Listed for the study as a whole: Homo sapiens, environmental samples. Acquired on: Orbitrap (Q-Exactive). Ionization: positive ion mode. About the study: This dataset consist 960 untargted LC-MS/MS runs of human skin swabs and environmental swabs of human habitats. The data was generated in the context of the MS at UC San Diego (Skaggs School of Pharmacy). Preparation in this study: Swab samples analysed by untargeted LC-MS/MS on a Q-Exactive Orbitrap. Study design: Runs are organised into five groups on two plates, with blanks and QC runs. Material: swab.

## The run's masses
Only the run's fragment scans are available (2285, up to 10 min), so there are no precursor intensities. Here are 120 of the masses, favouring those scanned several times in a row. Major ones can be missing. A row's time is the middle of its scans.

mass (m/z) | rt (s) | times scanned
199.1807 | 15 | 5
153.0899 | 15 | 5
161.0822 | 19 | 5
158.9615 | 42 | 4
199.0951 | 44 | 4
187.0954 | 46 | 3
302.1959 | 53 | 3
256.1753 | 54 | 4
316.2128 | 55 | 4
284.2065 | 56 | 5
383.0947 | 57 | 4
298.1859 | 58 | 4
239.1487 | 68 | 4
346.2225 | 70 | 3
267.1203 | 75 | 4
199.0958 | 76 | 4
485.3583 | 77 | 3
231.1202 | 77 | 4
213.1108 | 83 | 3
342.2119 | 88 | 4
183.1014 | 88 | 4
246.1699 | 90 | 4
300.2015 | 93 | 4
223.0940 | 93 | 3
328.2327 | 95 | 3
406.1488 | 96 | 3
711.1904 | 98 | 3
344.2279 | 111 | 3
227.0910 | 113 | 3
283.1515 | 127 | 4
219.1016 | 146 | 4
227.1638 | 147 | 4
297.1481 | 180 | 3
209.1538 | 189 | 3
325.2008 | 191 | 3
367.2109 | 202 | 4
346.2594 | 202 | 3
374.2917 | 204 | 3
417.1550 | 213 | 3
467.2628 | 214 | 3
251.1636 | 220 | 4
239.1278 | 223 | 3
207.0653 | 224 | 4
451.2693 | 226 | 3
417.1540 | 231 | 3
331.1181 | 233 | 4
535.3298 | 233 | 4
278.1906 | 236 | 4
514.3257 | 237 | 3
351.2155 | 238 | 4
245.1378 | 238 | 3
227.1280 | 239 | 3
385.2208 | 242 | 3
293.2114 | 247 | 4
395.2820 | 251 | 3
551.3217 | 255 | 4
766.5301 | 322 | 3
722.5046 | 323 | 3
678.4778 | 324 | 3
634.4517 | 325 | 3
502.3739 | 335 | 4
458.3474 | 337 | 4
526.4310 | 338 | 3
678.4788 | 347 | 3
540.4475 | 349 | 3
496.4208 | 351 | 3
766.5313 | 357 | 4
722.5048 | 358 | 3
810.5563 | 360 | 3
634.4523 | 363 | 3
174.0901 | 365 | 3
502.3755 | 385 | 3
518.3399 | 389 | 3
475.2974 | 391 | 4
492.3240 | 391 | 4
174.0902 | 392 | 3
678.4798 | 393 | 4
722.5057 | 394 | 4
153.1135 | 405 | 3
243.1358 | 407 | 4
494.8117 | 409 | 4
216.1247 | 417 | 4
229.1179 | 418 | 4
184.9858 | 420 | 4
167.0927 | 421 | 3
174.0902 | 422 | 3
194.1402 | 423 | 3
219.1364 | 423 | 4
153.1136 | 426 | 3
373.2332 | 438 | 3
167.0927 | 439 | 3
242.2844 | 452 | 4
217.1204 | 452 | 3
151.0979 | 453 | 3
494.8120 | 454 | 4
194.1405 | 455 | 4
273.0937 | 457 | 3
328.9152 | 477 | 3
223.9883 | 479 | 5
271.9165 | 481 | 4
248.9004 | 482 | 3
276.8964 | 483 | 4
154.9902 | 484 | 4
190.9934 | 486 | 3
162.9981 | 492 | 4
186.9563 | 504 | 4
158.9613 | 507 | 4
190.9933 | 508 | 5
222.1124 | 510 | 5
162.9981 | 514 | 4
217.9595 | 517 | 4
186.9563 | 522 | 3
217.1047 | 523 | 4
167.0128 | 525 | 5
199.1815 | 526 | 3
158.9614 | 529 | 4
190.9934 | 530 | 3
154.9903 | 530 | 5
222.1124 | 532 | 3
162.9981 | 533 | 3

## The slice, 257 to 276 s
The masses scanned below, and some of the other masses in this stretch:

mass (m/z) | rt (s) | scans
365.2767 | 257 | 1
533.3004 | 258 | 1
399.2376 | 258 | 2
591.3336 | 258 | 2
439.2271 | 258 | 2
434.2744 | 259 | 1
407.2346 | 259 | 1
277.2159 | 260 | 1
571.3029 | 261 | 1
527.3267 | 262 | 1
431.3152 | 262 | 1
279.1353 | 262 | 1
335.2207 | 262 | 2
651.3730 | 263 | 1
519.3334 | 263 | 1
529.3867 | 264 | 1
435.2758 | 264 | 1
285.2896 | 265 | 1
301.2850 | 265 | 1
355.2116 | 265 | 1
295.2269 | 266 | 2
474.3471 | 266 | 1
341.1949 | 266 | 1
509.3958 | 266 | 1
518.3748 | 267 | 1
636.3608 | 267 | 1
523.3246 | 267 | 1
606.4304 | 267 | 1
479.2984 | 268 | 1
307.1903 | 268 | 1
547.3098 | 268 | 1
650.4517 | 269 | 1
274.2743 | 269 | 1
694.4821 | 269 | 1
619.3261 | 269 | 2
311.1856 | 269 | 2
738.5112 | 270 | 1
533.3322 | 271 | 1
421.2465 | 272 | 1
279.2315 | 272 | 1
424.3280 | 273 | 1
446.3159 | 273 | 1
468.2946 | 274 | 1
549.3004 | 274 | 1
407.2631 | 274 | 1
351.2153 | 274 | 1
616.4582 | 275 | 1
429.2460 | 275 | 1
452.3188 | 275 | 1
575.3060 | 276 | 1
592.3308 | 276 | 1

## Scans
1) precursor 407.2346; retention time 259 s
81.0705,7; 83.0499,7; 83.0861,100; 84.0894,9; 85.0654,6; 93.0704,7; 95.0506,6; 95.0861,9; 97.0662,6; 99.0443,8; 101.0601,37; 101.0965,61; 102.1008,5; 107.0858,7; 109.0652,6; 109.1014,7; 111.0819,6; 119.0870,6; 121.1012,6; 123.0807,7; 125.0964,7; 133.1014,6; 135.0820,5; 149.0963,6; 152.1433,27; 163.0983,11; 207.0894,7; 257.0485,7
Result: By mass alone: 152.1433 C10H18N+, 101.0965 C6H13O+, 101.0601 C5H9O2+, 95.0861 C7H11+, 83.0861 C6H11+.

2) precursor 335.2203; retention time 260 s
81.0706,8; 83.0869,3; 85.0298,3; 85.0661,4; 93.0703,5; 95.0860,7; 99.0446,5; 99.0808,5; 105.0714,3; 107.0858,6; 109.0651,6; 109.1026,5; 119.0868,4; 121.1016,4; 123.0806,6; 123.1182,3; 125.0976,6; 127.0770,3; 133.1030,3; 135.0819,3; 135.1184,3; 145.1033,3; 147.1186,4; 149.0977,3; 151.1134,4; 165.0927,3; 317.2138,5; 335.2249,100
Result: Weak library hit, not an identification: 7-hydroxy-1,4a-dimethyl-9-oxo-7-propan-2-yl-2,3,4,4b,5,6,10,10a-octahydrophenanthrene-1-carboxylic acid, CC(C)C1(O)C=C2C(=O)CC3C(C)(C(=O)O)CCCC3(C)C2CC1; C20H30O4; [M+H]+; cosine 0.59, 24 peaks. Formula candidates: C20H31O4+ 0.18. By mass alone: 109.0651 C7H9O+, 107.0858 C8H11+, 99.0446 C5H7O2+, 95.0860 C7H11+, 81.0706 C6H9+.

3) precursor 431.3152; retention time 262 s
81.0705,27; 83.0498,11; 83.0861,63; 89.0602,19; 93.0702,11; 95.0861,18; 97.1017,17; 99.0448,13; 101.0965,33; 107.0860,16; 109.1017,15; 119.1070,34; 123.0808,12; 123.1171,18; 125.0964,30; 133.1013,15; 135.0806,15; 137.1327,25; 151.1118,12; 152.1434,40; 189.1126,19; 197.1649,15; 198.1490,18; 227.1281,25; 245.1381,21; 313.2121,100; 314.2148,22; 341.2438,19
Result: By mass alone: 152.1434 C10H18N+, 119.1070 C6H15O2+, 101.0965 C6H13O+, 83.0861 C6H11+, 81.0705 C6H9+.

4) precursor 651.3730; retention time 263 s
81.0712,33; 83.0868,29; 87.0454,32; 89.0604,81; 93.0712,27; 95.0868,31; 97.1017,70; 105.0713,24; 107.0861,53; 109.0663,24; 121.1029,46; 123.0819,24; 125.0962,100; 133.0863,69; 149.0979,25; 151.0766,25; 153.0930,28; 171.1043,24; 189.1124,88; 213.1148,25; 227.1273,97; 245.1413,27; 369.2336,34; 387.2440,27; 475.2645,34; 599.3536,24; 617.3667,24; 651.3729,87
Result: By mass alone: 107.0861 C8H11+, 97.1017 C7H13+, 89.0604 C4H9O2+. Commonly read as 89.0604 (polyethylene glycol unit), though other structures fit.

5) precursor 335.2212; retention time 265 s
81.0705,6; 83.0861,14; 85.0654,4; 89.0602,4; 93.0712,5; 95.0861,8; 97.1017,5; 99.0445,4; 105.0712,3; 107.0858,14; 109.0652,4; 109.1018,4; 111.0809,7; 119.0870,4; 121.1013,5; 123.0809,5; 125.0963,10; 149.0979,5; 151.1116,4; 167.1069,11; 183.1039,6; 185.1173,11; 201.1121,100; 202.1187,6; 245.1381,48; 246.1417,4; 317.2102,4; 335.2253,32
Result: Composition C20H31O4+; not identified further. Confidence 1.00.

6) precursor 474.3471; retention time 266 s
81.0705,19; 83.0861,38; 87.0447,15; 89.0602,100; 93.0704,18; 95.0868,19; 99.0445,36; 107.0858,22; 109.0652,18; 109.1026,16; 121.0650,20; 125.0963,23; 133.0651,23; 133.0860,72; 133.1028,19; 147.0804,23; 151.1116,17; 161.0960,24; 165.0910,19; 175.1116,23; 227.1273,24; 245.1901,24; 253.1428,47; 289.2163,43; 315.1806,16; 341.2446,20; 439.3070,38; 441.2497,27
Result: By mass alone: 121.0650 C8H9O+, 107.0858 C8H11+, 99.0445 C5H7O2+, 89.0602 C4H9O2+, 83.0861 C6H11+. Commonly read as 89.0602 (polyethylene glycol unit), though other structures fit.

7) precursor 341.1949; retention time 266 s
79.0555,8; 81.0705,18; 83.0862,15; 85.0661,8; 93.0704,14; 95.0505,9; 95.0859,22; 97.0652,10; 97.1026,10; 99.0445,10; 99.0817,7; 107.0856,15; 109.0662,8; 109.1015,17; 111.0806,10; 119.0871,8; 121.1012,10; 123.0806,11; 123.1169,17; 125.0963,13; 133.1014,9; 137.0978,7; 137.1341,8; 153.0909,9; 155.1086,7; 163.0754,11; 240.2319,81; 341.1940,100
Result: By mass alone: 123.1169 C9H15+, 109.1015 C8H13+, 107.0856 C8H11+, 95.0859 C7H11+, 81.0705 C6H9+.

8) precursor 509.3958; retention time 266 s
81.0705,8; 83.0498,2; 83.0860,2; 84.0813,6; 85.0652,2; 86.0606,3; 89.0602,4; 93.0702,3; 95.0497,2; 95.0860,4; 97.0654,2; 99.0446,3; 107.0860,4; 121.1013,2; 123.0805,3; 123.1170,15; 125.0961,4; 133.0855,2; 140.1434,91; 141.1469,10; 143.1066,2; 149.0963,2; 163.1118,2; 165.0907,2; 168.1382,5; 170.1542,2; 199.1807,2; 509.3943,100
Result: Best ion formula, uncertain: C29H53N2O5+. Confidence 0.82.

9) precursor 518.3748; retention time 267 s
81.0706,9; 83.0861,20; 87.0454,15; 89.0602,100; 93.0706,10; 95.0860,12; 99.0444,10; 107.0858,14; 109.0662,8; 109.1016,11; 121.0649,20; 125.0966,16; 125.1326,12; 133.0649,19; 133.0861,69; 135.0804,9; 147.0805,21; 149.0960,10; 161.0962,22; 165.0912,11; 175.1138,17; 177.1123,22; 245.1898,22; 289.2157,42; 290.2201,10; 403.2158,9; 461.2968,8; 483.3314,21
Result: By mass alone: 121.0649 C8H9O+, 107.0858 C8H11+, 95.0860 C7H11+, 89.0602 C4H9O2+, 83.0861 C6H11+. Commonly read as 89.0602 (polyethylene glycol unit), though other structures fit.

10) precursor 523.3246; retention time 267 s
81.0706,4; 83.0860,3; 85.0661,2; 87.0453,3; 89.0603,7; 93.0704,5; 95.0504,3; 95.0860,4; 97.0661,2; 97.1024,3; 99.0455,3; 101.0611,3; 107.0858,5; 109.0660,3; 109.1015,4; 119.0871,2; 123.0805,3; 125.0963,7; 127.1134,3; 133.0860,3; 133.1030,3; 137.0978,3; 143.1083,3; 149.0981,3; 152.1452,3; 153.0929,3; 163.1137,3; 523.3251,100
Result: Best ion formula, uncertain: C27H48NaO8+. This ion alone may not settle the call.

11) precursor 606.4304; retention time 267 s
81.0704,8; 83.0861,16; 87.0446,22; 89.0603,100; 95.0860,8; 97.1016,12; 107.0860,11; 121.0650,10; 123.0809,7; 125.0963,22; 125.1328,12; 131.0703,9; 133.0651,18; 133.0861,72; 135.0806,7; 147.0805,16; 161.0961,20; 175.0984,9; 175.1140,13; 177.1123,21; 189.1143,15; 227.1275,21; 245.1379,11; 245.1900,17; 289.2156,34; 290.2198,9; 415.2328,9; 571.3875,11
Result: By mass alone: 125.1328 C9H17+, 97.1016 C7H13+, 89.0603 C4H9O2+, 87.0446 C4H7O2+, 83.0861 C6H11+. Commonly read as 89.0603 (polyethylene glycol unit), though other structures fit.

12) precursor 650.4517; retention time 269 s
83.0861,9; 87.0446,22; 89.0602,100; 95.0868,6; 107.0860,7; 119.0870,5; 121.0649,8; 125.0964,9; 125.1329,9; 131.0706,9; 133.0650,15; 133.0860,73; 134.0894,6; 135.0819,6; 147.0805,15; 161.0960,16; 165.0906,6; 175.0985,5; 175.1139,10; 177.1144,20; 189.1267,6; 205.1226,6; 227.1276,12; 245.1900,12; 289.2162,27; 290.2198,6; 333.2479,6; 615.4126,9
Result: By mass alone: 131.0706 C6H11O3+, 125.1329 C9H17+, 89.0602 C4H9O2+, 87.0446 C4H7O2+, 83.0861 C6H11+. Commonly read as 89.0602 (polyethylene glycol unit), though other structures fit.

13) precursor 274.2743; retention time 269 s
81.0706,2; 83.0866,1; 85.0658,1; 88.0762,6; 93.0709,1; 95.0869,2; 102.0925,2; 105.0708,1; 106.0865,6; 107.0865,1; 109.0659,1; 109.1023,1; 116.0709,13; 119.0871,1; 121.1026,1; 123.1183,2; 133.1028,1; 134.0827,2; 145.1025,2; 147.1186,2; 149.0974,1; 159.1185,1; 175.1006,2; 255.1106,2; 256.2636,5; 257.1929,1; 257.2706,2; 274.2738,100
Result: Composition C16H36NO2+; not identified further.

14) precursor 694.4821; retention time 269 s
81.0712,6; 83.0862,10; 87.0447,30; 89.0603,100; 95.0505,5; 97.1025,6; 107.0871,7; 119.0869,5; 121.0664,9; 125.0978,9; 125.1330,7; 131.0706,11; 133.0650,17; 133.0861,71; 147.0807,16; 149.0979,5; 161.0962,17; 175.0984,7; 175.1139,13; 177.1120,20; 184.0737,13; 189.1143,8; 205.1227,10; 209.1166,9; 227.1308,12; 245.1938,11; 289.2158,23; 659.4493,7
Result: By mass alone: 131.0706 C6H11O3+, 125.1330 C9H17+, 89.0603 C4H9O2+, 87.0447 C4H7O2+, 83.0862 C6H11+. Commonly read as 89.0603 (polyethylene glycol unit), though other structures fit.

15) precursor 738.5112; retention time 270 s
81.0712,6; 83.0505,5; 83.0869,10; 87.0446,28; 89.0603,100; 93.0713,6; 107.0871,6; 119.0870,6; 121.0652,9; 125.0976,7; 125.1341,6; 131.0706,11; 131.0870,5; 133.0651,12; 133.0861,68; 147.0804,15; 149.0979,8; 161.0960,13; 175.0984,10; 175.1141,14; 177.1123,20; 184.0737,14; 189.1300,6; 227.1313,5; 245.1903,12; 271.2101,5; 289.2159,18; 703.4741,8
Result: By mass alone: 131.0706 C6H11O3+, 121.0652 C8H9O+, 89.0603 C4H9O2+, 87.0446 C4H7O2+. Commonly read as 89.0603 (polyethylene glycol unit), though other structures fit.

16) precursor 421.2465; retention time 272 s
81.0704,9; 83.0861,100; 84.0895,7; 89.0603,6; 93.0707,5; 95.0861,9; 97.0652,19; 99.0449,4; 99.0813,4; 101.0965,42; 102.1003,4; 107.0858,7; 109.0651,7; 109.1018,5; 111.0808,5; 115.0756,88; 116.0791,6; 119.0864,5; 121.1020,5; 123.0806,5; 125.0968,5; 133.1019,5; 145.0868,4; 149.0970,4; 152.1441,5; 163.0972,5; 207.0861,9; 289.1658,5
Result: By mass alone: 115.0756 C6H11O2+, 101.0965 C6H13O+, 97.0652 C6H9O+, 83.0861 C6H11+, 81.0704 C6H9+.

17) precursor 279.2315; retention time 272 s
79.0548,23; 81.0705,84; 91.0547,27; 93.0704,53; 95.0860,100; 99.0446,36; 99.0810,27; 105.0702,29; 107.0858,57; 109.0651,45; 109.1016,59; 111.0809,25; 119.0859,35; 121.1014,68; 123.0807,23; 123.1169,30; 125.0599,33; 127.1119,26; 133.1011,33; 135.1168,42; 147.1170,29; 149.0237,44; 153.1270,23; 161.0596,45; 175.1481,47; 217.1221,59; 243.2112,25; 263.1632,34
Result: Composition C18H31O2+; not identified further. Confidence 1.00.

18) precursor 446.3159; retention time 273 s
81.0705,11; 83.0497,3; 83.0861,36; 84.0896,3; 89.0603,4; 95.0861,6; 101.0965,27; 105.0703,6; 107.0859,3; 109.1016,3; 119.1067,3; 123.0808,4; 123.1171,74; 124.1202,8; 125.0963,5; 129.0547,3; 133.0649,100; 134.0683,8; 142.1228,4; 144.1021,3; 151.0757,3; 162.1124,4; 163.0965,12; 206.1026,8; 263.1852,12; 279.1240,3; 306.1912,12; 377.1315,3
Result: By mass alone: 123.1171 C9H15+, 101.0965 C6H13O+, 95.0861 C7H11+, 83.0861 C6H11+, 81.0705 C6H9+.

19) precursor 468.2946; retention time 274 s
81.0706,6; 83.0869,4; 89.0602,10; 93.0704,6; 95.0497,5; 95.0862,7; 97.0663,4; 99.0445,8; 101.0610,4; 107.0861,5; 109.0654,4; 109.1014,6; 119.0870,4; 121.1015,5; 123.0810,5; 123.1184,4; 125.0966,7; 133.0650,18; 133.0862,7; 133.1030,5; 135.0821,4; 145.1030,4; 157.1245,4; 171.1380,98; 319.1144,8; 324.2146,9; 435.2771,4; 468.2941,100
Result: Formula candidates: C25H42NO7+ 0.72. By mass alone: 171.1380 C10H19O2+, 99.0445 C5H7O2+, 95.0862 C7H11+, 89.0602 C4H9O2+, 81.0706 C6H9+.

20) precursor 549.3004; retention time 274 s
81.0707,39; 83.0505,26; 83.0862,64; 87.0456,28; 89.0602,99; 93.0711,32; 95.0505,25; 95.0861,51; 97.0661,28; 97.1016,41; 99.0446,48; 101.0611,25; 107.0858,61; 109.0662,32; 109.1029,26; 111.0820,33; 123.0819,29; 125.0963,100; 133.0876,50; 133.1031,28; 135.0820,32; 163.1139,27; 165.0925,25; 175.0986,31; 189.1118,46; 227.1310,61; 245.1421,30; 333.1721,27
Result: By mass alone: 107.0858 C8H11+, 99.0446 C5H7O2+, 95.0861 C7H11+, 89.0602 C4H9O2+, 83.0862 C6H11+. Commonly read as 89.0602 (polyethylene glycol unit), though other structures fit.

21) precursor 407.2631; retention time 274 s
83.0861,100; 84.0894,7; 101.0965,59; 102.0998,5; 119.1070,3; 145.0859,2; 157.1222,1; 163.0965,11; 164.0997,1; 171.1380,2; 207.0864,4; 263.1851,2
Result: Formula candidates: C20H39O8+ 0.84. The first would be C20H38O8 as [M+H]+. By mass alone: 101.0965 C6H13O+, 83.0861 C6H11+.

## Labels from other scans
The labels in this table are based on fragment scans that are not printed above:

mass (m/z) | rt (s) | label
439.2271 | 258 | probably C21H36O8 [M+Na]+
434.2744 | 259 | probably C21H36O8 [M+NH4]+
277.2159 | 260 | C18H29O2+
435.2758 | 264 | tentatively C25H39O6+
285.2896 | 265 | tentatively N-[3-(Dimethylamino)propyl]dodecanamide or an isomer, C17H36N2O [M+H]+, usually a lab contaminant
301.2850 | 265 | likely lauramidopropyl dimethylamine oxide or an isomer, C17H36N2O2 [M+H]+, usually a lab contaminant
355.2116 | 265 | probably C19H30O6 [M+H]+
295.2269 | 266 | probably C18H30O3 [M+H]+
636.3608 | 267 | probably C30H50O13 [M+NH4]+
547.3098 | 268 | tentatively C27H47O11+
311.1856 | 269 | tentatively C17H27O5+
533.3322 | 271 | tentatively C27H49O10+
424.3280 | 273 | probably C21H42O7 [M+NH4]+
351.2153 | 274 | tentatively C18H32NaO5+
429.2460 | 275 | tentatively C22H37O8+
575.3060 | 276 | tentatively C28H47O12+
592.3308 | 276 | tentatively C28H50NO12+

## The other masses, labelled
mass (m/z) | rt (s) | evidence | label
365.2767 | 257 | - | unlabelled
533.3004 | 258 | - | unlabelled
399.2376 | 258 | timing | probably [M+H-H2O]+ of the molecule that gives 434.2744 (C21H36O8)
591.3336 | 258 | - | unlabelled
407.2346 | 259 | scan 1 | unlabelled
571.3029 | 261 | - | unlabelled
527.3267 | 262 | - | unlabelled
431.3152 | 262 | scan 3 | unlabelled
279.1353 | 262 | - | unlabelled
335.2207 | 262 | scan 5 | C20H31O4+
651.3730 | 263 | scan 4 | unlabelled
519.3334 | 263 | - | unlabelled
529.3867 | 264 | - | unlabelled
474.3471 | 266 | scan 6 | unlabelled
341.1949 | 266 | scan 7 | unlabelled
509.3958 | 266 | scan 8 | tentatively C29H53N2O5+
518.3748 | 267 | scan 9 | unlabelled
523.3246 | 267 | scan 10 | tentatively C27H48NaO8+
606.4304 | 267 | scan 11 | unlabelled
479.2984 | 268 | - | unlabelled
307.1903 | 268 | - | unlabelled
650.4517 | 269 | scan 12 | unlabelled
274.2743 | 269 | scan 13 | probably C16H36NO2+
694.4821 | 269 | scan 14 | unlabelled
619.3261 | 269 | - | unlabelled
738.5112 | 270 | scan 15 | unlabelled
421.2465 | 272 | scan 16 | unlabelled
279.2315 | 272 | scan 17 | C18H31O2+
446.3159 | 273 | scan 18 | unlabelled
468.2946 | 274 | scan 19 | unlabelled
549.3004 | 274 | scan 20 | unlabelled
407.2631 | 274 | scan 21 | unlabelled
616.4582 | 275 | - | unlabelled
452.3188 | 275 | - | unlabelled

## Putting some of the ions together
- At 259 s, 2 masses probably come from one molecule, C21H36O8: 434.2744 [M+NH4]+ and 399.2376 [M+H-H2O]+.